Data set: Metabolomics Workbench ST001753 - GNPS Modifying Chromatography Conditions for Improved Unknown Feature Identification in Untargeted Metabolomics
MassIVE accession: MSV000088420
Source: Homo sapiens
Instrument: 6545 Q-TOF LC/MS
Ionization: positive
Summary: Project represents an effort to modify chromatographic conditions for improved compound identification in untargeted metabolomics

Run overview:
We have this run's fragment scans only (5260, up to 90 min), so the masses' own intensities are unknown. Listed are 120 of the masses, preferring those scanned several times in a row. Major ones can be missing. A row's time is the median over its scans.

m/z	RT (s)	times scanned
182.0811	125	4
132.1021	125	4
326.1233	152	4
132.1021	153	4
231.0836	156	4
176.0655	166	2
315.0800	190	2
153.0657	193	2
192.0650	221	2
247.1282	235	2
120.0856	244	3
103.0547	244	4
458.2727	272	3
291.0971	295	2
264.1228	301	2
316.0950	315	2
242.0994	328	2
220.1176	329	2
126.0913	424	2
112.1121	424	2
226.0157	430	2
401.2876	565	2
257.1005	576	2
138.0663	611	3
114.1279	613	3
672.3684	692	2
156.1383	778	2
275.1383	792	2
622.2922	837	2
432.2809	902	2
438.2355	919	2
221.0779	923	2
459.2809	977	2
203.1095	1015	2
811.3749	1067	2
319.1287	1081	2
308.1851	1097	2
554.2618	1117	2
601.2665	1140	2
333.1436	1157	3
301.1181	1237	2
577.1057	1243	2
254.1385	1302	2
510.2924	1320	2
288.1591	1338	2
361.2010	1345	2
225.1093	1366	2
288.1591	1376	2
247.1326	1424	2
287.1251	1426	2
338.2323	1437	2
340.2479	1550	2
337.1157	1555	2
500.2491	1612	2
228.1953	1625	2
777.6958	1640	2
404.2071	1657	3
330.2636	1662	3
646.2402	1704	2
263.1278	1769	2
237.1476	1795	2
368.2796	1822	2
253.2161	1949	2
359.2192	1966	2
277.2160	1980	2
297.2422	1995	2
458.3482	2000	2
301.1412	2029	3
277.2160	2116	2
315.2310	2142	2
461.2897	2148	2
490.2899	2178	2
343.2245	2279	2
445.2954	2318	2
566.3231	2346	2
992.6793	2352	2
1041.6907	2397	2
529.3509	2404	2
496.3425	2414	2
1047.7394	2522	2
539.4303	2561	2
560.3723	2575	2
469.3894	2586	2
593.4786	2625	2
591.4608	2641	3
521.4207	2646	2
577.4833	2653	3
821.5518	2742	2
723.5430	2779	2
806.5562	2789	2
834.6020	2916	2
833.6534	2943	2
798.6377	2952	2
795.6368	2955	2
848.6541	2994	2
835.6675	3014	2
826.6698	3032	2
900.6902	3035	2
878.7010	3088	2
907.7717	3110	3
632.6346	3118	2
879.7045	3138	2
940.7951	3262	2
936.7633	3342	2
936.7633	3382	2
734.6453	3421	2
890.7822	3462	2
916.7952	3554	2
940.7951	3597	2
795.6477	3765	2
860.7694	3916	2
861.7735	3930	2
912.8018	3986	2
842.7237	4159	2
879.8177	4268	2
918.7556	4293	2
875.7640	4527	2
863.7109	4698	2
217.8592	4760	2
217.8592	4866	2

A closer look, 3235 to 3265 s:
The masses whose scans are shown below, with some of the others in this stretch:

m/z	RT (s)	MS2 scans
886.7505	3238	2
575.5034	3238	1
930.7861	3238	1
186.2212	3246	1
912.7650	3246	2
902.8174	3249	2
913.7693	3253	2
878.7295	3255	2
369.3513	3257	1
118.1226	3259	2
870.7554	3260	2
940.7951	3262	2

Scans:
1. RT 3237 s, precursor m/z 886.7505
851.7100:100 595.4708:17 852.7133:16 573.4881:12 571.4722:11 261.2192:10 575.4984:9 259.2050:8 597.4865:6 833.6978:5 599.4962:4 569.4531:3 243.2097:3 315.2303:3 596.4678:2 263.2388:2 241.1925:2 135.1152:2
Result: Best ion formula, uncertain: C55H100NO7+.
Fragment ions: 259.2050 C18H27O+ | 571.4722 C37H63O4+ | 573.4881 C37H65O4+ | 597.4865 C39H65O4+ | 833.6978 C55H93O5+ loss of 2 H2O + NH3 | 851.7100 C55H95O6+ loss of H2O + NH3

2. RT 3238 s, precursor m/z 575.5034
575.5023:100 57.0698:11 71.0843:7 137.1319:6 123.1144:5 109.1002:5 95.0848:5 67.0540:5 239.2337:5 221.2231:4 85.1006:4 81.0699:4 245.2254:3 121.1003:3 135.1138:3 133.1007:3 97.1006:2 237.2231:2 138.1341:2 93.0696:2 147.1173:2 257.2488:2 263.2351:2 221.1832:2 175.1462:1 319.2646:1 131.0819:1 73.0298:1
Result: Best ion formula, uncertain: C37H67O4+. Confidence 0.82.
Fragment ions: 57.0698 C4H9+ | 67.0540 C5H7+ | 81.0699 C6H9+ | 85.1006 C6H13+ | 93.0696 C7H9+ | 95.0848 C7H11+ | 97.1006 C7H13+ | 109.1002 C8H13+ | 121.1003 C9H13+ | 133.1007 C10H13+ | 137.1319 C10H17+ | 147.1173 C11H15+ | 245.2254 C18H29+ | 263.2351 C18H31O+ | 575.5023 C37H67O4+ (precursor)

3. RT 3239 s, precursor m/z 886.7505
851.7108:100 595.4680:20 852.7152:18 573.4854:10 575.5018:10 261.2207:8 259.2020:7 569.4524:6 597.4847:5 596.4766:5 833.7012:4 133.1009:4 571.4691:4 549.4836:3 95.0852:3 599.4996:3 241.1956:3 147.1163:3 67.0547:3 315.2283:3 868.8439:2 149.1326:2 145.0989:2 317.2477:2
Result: Best ion formula, uncertain: C55H100NO7+.
Fragment ions: 133.1009 C10H13+ | 261.2207 C18H29O+ | 569.4524 C37H61O4+ | 573.4854 C37H65O4+ | 575.5018 C37H67O4+ | 597.4847 C39H65O4+ | 833.7012 C55H93O5+ loss of 2 H2O + NH3 | 851.7108 C55H95O6+ loss of H2O + NH3

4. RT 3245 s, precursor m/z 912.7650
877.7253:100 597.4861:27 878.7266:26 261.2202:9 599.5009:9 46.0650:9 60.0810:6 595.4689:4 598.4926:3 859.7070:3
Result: Best ion formula, uncertain: C57H102NO7+. Confidence 0.78. Likely class: Glycerolipids.
Fragment ions: 261.2202 C18H29O+ | 597.4861 C39H65O4+ | 599.5009 C39H67O4+ | 877.7253 C57H97O6+ loss of H2O + NH3

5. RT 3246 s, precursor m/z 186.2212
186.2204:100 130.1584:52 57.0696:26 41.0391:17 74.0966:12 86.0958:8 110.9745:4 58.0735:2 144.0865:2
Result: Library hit: Tributylamine; C12H27N; [M+H]+; CCCCN(CCCC)CCCC. A positional isomer or stereoisomer could give the same spectrum.
Fragment ions: 57.0696 C4H9+ (piece *CCCC) | 74.0966 C4H12N+ loss of C8H16 | 86.0958 C5H12N+ loss of C7H16 | 130.1584 C8H20N+ (piece *N(CCCC)CCCC) | 186.2204 C12H28N+ (precursor)

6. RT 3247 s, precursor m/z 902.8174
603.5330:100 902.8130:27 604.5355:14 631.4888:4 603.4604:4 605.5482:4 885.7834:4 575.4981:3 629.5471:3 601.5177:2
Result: Level 3: TG 54:3 | C57H104O6 | [M+NH4]+.
Fragment ions: 603.5330 C39H71O4+ | 902.8130 C57H108NO6+ (precursor)

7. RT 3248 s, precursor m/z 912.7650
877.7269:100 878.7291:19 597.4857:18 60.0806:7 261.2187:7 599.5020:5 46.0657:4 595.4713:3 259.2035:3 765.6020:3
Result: Best ion formula, uncertain: C57H102NO7+. Confidence 0.78.
Fragment ions: 597.4857 C39H65O4+ | 599.5020 C39H67O4+ | 877.7269 C57H97O6+ loss of H2O + NH3

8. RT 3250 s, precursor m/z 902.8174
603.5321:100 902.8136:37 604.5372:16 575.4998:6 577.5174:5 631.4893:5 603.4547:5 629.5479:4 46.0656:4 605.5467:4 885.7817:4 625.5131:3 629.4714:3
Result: Level 3: TG 54:3 | C57H104O6 | [M+NH4]+. Sum composition; the individual chains are not resolved.
Fragment ions: 46.0656 C2H8N+ | 575.4998 C37H67O4+ | 577.5174 C37H69O4+ | 603.5321 C39H71O4+ | 629.5479 C41H73O4+ | 902.8136 C57H108NO6+ (precursor)

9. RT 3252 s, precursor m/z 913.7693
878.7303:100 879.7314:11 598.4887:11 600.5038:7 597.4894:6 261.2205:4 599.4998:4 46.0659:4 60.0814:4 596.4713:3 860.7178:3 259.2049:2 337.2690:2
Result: Best ion formula, uncertain: C57H102NO7+.

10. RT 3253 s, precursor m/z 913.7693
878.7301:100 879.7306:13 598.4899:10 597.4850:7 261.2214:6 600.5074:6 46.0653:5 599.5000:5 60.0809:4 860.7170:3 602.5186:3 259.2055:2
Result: Neutral losses: H2O + NH3 to 878.7301. Low-mass fragments fit 46.0653 C2H8N+. No formula scored well. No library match.

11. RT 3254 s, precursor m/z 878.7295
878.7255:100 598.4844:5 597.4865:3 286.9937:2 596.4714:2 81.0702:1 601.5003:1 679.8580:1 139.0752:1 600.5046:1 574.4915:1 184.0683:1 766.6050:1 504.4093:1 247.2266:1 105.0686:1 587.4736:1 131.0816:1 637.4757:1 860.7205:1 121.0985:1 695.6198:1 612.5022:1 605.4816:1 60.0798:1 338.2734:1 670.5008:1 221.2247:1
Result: Low-mass fragments fit 81.0702 C6H9+. No formula scored well. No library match.

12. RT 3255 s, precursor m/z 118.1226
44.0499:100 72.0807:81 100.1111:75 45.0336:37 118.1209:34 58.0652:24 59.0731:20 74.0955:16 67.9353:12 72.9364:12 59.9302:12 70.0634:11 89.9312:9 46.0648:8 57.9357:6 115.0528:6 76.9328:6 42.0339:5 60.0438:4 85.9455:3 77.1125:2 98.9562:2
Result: Level 2: N,N-Diethylethanolamine | C6H15NO | [M+H]+ | CCN(CC)CCO.
Fragment ions: 44.0499 C2H6N+ loss of C4H10O | 45.0336 C2H5O+ loss of C4H11N | 46.0648 C2H8N+ loss of C4H8O | 58.0652 C3H8N+ loss of C3H8O | 72.0807 C4H10N+ loss of C2H6O | 74.0955 C4H12N+ loss of C2H4O | 100.1111 C6H14N+ loss of H2O

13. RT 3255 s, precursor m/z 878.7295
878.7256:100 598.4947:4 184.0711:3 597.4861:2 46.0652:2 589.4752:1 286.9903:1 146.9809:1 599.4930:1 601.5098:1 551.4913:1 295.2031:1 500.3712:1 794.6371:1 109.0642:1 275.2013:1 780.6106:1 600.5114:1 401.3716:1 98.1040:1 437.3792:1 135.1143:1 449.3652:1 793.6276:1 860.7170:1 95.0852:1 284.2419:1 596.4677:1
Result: Neutral losses: H2O to 860.7170. Low-mass fragments fit 95.0852 C7H11+, 46.0652 C2H8N+. No formula scored well. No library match.

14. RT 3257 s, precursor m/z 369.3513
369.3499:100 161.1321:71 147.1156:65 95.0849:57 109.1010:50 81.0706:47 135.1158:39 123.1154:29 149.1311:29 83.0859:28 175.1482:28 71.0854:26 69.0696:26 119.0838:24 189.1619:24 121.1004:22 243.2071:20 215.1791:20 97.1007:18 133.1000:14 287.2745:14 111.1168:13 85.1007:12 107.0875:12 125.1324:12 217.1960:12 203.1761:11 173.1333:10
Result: Tentatively 5-beta-cholestan-3-beta,6-beta-diol, CC(C)CCCC(C)C1CCC2C3CC(O)C4CC(O)CCC4(C)C3CCC12C or a related isomer (C27H48O2, [M+H-2H2O]+). Confidence 0.67. Likely class: Steroids and steroid derivatives.
Fragment ions: 69.0696 C5H9+ | 71.0854 C5H11+ | 81.0706 C6H9+ | 83.0859 C6H11+ | 85.1007 C6H13+ | 95.0849 C7H11+ | 97.1007 C7H13+ | 109.1010 C8H13+ | 111.1168 C8H15+ | 121.1004 C9H13+ | 125.1324 C9H17+ | 133.1000 C10H13+ | 135.1158 C10H15+ | 147.1156 C11H15+ | 149.1311 C11H17+ | 161.1321 C12H17+ | 175.1482 C13H19+ loss of C14H26 | 215.1791 C16H23+ loss of C11H22 | 369.3499 C27H45+ (precursor)

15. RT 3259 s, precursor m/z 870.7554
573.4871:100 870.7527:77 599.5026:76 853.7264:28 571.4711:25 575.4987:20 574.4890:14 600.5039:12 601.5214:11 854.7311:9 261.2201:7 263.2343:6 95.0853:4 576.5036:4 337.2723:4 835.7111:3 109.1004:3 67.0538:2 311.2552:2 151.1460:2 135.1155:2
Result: Lipid: TG 52:5 (C55H96O6, [M+NH4]+).
Fragment ions: 95.0853 C7H11+ | 261.2201 C18H29O+ | 571.4711 C37H63O4+ | 573.4871 C37H65O4+ | 599.5026 C39H67O4+ | 853.7264 C55H97O6+ loss of NH3 | 870.7527 C55H100NO6+ (precursor)

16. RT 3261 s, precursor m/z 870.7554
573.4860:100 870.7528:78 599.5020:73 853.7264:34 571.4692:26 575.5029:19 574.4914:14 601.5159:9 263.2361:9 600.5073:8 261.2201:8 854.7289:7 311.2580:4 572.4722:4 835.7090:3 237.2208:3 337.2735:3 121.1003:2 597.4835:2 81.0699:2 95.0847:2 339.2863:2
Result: [M+NH4]+ of TG 52:5, C55H96O6 (rule-based lipid annotation).
Fragment ions: 261.2201 C18H29O+ | 263.2361 C18H31O+ | 571.4692 C37H63O4+ | 573.4860 C37H65O4+ | 575.5029 C37H67O4+ | 599.5020 C39H67O4+ | 601.5159 C39H69O4+ | 853.7264 C55H97O6+ loss of NH3 | 870.7528 C55H100NO6+ (precursor)

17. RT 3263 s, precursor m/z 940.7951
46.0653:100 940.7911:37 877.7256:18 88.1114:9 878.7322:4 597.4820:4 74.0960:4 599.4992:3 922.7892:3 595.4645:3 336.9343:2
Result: Low-mass fragments fit 88.1114 C5H14N+, 46.0653 C2H8N+. No formula scored well. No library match.

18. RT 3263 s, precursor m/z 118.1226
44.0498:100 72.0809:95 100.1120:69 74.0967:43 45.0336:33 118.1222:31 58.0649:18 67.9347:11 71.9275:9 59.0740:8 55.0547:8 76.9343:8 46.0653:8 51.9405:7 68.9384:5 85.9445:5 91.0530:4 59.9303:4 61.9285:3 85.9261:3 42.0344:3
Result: C6H15NO, seen as [M+H]+. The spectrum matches N,N-Diethylethanolamine, CCN(CC)CCO (MSI level 2).
Fragment ions: 44.0498 C2H6N+ loss of C4H10O | 45.0336 C2H5O+ loss of C4H11N | 46.0653 C2H8N+ loss of C4H8O | 58.0649 C3H8N+ loss of C3H8O | 72.0809 C4H10N+ loss of C2H6O | 74.0967 C4H12N+ loss of C2H4O | 100.1120 C6H14N+ loss of H2O | 118.1222 C6H16NO+ (precursor)

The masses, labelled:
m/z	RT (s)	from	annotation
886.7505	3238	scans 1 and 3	tentatively C55H100NO7+
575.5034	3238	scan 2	tentatively C37H67O4+
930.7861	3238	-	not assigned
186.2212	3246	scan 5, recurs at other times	putatively Tributylamine, C12H27N [M+H]+, usually a lab contaminant (perhaps background, or a peak's tail)
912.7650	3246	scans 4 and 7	tentatively C57H102NO7+
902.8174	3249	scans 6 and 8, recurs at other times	TG 54:3, C57H104O6 [M+NH4]+ (perhaps background, or a peak's tail)
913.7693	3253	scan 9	perhaps an isotope peak of C57H102NO7+
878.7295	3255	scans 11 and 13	not assigned
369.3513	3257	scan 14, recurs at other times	tentatively 5-beta-cholestan-3-beta,6-beta-diol or an isomer, C27H48O2 [M+H-2H2O]+ (perhaps background, or a peak's tail)
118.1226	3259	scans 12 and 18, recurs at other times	putatively N,N-Diethylethanolamine, C6H15NO [M+H]+, usually a lab contaminant (perhaps background, or a peak's tail)
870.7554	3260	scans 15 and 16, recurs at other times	TG 52:5, C55H96O6 [M+NH4]+ (perhaps background, or a peak's tail)
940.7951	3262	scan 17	not assigned